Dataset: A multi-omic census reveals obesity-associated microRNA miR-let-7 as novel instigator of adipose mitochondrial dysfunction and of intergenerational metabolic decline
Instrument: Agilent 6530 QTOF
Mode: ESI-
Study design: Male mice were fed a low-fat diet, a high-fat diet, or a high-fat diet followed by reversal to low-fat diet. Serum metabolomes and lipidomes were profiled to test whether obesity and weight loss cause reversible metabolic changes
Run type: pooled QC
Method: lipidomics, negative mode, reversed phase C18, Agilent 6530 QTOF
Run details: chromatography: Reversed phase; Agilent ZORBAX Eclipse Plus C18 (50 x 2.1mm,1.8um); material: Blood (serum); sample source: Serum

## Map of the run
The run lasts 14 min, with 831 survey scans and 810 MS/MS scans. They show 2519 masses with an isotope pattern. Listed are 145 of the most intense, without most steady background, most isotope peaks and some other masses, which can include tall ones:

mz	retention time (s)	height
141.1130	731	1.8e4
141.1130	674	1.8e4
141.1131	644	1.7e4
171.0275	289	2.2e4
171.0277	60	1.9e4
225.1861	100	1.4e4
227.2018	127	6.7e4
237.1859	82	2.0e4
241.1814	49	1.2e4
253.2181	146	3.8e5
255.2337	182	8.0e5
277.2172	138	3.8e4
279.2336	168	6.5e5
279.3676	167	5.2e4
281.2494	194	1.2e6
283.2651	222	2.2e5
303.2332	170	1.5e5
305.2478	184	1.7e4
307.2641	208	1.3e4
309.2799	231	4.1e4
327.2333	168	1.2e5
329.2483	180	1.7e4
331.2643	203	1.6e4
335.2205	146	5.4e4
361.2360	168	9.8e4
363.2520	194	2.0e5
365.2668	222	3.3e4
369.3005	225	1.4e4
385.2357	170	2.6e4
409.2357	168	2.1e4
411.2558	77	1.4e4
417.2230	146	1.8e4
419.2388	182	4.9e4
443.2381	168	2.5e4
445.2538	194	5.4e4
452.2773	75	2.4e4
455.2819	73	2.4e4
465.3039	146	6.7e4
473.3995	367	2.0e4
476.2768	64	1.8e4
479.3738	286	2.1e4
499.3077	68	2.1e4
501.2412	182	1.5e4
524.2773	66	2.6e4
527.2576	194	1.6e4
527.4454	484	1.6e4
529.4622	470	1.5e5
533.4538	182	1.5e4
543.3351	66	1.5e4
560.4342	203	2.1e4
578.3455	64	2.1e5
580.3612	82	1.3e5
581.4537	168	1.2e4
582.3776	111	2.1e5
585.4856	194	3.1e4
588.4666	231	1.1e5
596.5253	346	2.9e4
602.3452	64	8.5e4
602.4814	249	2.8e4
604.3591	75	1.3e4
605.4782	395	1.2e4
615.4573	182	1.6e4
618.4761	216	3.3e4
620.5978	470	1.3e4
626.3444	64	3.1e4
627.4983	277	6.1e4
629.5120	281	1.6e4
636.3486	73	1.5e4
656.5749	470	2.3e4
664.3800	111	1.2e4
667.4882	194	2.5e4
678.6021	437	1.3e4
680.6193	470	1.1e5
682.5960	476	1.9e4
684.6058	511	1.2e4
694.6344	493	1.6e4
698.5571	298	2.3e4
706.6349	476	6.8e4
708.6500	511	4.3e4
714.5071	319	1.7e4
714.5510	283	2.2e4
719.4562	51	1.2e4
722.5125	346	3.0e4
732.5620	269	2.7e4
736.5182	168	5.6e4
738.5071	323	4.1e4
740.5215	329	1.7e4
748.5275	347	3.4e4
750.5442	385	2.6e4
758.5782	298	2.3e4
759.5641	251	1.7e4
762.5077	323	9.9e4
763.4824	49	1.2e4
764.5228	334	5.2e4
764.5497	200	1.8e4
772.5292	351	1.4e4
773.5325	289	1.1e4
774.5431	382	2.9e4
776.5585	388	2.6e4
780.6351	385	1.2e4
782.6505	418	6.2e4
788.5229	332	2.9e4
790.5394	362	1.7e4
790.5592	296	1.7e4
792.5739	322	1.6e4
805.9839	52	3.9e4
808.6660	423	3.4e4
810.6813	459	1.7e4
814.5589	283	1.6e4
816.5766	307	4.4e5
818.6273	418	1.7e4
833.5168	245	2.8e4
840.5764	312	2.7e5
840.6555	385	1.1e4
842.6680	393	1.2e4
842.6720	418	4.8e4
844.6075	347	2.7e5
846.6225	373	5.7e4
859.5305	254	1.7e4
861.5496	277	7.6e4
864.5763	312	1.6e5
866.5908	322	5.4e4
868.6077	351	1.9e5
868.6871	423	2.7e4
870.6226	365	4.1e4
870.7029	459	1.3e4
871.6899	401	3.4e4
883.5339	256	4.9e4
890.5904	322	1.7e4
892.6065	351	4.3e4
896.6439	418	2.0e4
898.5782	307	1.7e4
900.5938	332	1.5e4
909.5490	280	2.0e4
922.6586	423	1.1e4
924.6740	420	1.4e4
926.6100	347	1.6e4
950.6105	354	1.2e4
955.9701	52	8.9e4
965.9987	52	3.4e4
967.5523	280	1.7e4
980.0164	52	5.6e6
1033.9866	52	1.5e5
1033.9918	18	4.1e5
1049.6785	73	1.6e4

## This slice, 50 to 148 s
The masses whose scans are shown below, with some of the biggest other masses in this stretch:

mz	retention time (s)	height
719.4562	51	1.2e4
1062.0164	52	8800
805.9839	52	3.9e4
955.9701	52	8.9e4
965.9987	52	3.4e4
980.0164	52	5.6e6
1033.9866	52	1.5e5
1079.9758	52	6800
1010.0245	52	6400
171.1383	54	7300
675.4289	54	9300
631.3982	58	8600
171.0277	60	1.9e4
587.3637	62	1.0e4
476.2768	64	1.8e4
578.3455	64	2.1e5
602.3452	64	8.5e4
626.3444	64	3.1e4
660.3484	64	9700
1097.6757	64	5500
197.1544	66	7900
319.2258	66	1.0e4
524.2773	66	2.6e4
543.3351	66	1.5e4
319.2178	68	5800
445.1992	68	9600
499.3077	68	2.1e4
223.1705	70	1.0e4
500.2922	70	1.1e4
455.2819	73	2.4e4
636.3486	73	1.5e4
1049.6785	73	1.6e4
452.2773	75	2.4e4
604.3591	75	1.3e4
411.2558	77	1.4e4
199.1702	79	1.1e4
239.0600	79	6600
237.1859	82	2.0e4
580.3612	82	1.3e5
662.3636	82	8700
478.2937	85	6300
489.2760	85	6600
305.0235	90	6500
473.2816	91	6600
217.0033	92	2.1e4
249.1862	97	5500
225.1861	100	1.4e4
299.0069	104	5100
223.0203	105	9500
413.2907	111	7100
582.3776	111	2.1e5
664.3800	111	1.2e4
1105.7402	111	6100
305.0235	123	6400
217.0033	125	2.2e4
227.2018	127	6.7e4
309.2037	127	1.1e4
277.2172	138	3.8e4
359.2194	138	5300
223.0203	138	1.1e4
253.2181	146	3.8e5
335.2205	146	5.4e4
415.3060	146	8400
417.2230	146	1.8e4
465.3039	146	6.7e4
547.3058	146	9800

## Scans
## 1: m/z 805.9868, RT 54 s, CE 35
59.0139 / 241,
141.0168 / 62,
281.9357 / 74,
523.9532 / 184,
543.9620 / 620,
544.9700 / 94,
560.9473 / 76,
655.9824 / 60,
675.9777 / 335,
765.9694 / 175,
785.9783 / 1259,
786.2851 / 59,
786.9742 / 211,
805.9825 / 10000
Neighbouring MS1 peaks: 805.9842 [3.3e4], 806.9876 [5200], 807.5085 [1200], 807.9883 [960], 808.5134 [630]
Precursor loses HF to 785.9783. Fragments with one fitting formula: 59.0139 C2H3O2-.

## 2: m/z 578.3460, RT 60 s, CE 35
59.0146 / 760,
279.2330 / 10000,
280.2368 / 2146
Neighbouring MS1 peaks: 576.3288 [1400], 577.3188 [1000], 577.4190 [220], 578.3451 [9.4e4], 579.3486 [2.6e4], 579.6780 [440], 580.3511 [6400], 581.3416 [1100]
Probably LPC 18:2, C26H50NO7P, as [M+CH3COO]-.
Peaks:
  m/z 279.2330 C18H31O2-
  m/z 59.0146 C2H3O2-

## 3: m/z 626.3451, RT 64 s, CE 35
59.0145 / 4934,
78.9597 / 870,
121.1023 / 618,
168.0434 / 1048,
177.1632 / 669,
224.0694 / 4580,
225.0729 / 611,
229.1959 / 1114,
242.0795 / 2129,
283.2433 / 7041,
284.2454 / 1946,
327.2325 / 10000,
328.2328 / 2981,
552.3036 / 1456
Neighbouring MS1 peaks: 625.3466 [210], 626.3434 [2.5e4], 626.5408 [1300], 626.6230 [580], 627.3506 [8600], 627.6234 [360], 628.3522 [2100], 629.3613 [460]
Fragments with one fitting formula: 121.1023 C9H13-, 59.0145 C2H3O2-.

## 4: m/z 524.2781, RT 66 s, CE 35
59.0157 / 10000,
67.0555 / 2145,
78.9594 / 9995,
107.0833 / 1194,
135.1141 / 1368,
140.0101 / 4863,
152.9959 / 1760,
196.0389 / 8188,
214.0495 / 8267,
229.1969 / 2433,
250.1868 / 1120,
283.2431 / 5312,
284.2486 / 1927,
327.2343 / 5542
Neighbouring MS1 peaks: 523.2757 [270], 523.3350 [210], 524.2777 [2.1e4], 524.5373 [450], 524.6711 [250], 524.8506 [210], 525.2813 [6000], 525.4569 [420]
Fragments are those of a lysophosphatidylethanolamine. Mass fits LPE 22:6, C27H44NO7P, as [M-H]-.
Peaks:
  m/z 327.2343 C22H31O2-
  m/z 283.2431 C21H31-
  m/z 229.1969 C17H25-
  m/z 214.0495 C5H13NO6P-
  m/z 196.0389 C5H11NO5P-
  m/z 152.9959 C3H6O5P-
  m/z 78.9594 O3P-
  m/z 67.0555 C5H7-

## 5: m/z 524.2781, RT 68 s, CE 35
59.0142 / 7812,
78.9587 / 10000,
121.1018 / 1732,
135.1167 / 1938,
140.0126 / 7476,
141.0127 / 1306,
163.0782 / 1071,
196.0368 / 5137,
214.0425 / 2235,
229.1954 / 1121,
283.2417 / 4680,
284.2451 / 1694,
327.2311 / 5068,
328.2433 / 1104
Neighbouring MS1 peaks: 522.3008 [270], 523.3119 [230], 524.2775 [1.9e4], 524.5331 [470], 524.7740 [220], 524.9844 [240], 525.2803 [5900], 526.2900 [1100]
[M-H]- of LPE 22:6, C27H44NO7P (rule-based lipid annotation).
Peaks:
  m/z 327.2311 C15H36O5P-
  m/z 283.2417 C21H31-
  m/z 229.1954 C17H25-
  m/z 140.0126 C2H7NO4P-
  m/z 121.1018 C9H13-
  m/z 78.9587 O3P-
  m/z 59.0142 C2H3O2-

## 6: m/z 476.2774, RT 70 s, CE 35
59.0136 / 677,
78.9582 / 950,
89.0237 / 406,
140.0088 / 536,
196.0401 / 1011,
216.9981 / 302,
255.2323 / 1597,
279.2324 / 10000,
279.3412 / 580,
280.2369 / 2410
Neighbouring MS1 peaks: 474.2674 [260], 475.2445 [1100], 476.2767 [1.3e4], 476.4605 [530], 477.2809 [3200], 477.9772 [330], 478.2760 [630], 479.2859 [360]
Likely formula C23H44NO7P ([M-H]-, ion C23H43NO7P-). Likely class: Glycerophospholipids.
Peaks:
  m/z 279.2324 C18H31O2-
  m/z 255.2323 C16H31O2-
  m/z 89.0237 C3H5O3-
  m/z 78.9582 O3P-
  m/z 59.0136 C2H3O2-

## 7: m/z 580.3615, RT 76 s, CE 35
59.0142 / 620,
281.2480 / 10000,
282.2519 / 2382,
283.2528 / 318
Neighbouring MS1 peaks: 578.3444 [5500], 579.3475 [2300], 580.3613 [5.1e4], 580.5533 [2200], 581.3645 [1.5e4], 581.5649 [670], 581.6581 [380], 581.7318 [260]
Tentatively the lipid LPC 18:1 (C26H52NO7P, [M+CH3COO]-).
Peaks:
  m/z 281.2480 C18H33O2-
  m/z 59.0142 C2H3O2-

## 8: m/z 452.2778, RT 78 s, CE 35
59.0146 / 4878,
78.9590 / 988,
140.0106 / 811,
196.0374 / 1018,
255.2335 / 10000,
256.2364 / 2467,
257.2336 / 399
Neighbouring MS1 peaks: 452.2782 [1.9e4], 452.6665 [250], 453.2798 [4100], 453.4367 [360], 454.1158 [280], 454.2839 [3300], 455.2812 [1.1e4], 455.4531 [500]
[M-H]- of LPE 16:0, C21H44NO7P (rule-based lipid annotation).
Peaks:
  m/z 255.2335 C16H31O2-
  m/z 196.0374 C5H11NO5P-
  m/z 78.9590 O3P-
  m/z 59.0146 C2H3O2-

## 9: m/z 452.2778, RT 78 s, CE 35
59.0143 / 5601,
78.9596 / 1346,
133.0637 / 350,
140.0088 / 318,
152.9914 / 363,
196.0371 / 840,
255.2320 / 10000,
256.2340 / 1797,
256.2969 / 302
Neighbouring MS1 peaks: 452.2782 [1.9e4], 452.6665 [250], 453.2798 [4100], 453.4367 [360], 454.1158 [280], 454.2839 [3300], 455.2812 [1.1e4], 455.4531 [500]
Lipid: LPE 16:0 (C21H44NO7P, [M-H]-).
Peaks:
  m/z 255.2320 C16H31O2-
  m/z 196.0371 C5H11NO5P-
  m/z 78.9596 O3P-
  m/z 59.0143 C2H3O2-

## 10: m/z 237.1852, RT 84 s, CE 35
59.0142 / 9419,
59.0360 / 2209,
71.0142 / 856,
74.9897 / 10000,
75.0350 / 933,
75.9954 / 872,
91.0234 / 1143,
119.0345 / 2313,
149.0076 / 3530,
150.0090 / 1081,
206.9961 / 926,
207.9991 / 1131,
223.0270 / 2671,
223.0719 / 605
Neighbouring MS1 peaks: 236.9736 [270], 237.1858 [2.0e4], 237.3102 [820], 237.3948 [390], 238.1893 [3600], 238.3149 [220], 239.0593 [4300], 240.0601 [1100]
Fragments with one fitting formula: 71.0142 C3H3O2-, 59.0142 C2H3O2-.

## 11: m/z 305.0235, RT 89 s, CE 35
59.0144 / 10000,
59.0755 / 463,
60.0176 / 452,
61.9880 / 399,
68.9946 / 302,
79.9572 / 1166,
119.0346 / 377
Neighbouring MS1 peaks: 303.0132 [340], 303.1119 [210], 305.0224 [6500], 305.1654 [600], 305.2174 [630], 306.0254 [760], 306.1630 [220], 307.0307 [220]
Likely salt cluster ion: C8H12O8Na3-.

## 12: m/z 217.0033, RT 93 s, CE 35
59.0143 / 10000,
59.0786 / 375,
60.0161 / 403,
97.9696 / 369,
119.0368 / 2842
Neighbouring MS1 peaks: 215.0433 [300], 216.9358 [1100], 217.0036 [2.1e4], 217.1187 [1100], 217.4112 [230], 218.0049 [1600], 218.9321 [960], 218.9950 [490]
Ranked ion formulas (unconfirmed): C5H5N4O4S- 0.61; C4H11O6P2- 0.38. If right, neutral C5H6N4O4S, [M-H]-. Under C5H5N4O4S-: assigned product ions: 119.0368 C5H3N4-, 59.0143 C2H3O2-.

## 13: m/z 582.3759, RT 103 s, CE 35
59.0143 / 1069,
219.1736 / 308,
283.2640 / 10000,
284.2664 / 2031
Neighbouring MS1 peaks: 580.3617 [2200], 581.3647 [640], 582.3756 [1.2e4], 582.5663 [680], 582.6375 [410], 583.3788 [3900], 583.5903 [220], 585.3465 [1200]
Tentatively the lipid LPC 18:0 (C26H54NO7P, [M+CH3COO]-).
Peaks:
  m/z 283.2640 C18H35O2-
  m/z 59.0143 C2H3O2-

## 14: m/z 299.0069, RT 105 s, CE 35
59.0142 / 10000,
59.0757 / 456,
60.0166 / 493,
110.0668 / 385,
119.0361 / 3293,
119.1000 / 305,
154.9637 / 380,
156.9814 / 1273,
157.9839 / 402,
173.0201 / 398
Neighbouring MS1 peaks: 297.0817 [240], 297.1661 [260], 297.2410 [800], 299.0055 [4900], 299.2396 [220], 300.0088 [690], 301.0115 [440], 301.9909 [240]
Fragments with one fitting formula: 59.0142 C2H3O2-.

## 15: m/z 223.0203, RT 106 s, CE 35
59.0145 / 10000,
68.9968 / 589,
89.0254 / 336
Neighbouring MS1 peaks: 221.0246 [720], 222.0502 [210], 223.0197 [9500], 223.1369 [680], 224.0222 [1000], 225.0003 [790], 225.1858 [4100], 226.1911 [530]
Ranked ion formulas (unconfirmed): C5H7N2O8- 0.38.

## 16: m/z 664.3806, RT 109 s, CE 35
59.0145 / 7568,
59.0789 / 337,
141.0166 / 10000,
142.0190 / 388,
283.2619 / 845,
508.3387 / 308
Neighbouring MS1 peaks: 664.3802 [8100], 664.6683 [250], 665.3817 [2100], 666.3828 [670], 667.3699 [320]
Ion C39H47FN7O2-; neutral C39H48FN7O2, RDBE 19; structure open.
Peaks:
  m/z 283.2619 C14H31N6-
  m/z 59.0145 C2H3O2-

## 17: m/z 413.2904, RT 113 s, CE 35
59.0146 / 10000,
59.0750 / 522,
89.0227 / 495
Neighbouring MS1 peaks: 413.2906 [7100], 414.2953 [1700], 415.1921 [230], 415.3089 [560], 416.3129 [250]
Likely formula C23H42O6 ([M-H]-, ion C23H41O6-).
Peaks:
  m/z 59.0146 C2H3O2-

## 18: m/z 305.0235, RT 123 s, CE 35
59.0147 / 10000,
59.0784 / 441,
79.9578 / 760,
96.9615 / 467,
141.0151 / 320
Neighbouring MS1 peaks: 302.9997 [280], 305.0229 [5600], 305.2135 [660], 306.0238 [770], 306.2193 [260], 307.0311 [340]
Likely salt cluster ion: C8H12O8Na3-.

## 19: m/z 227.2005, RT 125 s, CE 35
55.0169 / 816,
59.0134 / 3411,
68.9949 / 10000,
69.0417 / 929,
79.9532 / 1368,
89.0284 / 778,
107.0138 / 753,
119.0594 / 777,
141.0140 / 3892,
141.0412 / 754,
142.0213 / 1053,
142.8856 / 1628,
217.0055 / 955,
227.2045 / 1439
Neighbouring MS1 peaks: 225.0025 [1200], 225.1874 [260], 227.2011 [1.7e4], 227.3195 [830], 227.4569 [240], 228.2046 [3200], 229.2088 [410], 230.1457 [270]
Fragments with one fitting formula: 59.0134 C2H3O2-.

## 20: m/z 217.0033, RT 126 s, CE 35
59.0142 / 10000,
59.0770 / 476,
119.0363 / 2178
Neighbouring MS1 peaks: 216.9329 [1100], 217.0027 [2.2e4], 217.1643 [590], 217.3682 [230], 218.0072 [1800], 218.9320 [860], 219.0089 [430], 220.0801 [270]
Fragments with one fitting formula: 119.0363 C5H3N4-, 59.0142 C2H3O2-. Ranked ion formulas (unconfirmed): C5H5N4O4S- 0.43; C4H11O6P2- 0.41.

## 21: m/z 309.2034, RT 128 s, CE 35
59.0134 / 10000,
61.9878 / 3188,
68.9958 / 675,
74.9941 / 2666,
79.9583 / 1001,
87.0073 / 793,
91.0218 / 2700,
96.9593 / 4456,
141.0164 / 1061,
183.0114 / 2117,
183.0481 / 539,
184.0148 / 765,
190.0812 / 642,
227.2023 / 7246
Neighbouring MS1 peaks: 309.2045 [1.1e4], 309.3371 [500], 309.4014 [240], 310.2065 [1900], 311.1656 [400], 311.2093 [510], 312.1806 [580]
Fragments with one fitting formula: 59.0134 C2H3O2-.

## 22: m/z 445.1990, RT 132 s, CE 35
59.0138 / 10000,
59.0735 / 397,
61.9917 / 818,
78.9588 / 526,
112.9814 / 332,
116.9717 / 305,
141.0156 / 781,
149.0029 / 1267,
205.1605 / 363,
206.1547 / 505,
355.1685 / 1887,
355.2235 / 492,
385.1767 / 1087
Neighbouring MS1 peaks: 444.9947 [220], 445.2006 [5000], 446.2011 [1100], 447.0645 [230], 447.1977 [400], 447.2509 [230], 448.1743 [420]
Precursor loses C2H4O2 to 385.1767. Fragments with one fitting formula: 59.0138 C2H3O2-.

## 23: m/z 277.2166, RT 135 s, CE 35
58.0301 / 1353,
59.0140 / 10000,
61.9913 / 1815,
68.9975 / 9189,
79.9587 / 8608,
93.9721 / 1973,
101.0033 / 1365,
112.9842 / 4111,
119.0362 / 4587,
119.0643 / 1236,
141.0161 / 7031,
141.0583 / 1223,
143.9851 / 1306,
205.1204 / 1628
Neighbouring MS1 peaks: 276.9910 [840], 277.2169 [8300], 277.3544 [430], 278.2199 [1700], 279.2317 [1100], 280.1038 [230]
Fragments with one fitting formula: 59.0140 C2H3O2-, 58.0301 C2H4NO-.

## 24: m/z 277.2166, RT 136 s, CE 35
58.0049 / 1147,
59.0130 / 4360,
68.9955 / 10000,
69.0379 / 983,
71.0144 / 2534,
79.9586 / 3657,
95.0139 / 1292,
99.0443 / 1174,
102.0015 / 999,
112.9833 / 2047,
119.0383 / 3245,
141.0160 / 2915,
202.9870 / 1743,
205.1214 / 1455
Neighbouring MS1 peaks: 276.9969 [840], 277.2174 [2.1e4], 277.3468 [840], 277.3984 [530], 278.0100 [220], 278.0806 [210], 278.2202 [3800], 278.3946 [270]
Fragments with one fitting formula: 95.0139 C5H3O2-, 71.0144 C3H3O2-.

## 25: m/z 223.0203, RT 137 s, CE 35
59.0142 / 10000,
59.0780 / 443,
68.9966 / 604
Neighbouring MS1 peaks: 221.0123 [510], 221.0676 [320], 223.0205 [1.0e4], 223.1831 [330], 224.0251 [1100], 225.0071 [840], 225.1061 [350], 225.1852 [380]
Ranked ion formulas (unconfirmed): C5H7N2O8- 0.48.

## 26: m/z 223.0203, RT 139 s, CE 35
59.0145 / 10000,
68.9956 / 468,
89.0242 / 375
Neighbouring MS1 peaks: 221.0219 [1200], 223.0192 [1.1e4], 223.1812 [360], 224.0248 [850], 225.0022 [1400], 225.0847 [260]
Ranked ion formulas (unconfirmed): C7H12O4PS- 0.13.

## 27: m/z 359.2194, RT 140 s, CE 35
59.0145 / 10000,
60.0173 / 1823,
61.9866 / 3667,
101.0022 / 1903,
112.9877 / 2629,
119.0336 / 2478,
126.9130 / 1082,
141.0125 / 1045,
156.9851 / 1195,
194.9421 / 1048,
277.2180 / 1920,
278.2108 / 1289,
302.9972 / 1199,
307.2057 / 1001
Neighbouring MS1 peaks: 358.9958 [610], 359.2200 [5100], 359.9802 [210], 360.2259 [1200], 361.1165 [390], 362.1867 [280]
Fragments with one fitting formula: 59.0145 C2H3O2-.

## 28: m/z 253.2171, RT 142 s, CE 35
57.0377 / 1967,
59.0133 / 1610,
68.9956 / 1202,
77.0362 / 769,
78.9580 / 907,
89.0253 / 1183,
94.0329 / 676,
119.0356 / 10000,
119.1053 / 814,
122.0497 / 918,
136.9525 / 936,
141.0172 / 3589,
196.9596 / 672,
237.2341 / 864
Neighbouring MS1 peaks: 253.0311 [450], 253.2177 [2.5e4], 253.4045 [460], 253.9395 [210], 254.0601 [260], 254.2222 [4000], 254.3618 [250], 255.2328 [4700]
Best ion formula, uncertain: C16H29O2-. Some main peaks are unassigned, so the spectrum may be mixed.

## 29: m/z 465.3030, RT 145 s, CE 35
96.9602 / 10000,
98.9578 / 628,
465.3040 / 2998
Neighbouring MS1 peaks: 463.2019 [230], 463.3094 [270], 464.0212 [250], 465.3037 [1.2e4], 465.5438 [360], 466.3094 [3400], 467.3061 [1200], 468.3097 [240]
Best ion formula, uncertain: C27H45O4S-.
Structure candidates for C27H46O4S [M-H]-, most likely first:
  cholesterol sulfate, CC(C)CCCC(C)C1CCC2C3CC=C4CC(OS(=O)(=O)O)CCC4(C)C3CCC12C: 0.38
  not listed: 0.62
Peaks:
  m/z 465.3040 C27H45O4S- precursor
  m/z 96.9602 HO4S-

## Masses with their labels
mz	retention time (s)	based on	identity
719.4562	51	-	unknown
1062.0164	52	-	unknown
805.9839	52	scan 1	unknown
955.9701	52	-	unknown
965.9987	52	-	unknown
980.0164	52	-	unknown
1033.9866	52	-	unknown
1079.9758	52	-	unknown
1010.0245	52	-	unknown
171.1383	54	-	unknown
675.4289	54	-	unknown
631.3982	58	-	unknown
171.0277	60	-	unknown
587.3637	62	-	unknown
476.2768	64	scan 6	probably C23H44NO7P [M-H]-
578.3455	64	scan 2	likely LPC 18:2, C26H50NO7P [M+CH3COO]-
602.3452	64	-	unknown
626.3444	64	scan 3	unknown
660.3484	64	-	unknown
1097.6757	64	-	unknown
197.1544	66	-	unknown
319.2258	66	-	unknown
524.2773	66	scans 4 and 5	LPE 22:6, C27H44NO7P [M-H]-
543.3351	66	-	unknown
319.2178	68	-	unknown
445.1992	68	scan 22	unknown
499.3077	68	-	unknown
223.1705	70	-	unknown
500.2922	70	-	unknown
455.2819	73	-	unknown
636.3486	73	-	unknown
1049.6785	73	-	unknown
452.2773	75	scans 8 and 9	LPE 16:0, C21H44NO7P [M-H]-
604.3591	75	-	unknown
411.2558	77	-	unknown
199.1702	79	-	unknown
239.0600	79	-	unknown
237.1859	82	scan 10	unknown
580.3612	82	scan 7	tentatively LPC 18:1, C26H52NO7P [M+CH3COO]-
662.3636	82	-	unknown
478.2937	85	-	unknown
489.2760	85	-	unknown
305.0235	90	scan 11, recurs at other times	probably a salt cluster ion (perhaps background, or a peak's tail)
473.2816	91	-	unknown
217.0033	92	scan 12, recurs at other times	unknown (perhaps background, or a peak's tail)
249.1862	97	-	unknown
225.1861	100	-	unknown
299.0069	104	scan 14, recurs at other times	unknown (perhaps background, or a peak's tail)
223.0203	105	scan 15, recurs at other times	unknown (perhaps background, or a peak's tail)
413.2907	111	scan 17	probably C23H42O6 [M-H]-
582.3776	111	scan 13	tentatively LPC 18:0, C26H54NO7P [M+CH3COO]-
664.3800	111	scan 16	C39H47FN7O2-
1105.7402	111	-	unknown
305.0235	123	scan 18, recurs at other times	probably a salt cluster ion (perhaps background, or a peak's tail)
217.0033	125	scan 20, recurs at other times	unknown (perhaps background, or a peak's tail)
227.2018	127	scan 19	unknown
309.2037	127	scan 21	unknown
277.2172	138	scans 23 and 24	unknown
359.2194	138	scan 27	unknown
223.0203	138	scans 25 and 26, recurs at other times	unknown (perhaps background, or a peak's tail)
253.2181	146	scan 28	tentatively C16H29O2- (the spectrum may be mixed)
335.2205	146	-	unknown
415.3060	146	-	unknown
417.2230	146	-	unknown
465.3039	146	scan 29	tentatively C27H45O4S-
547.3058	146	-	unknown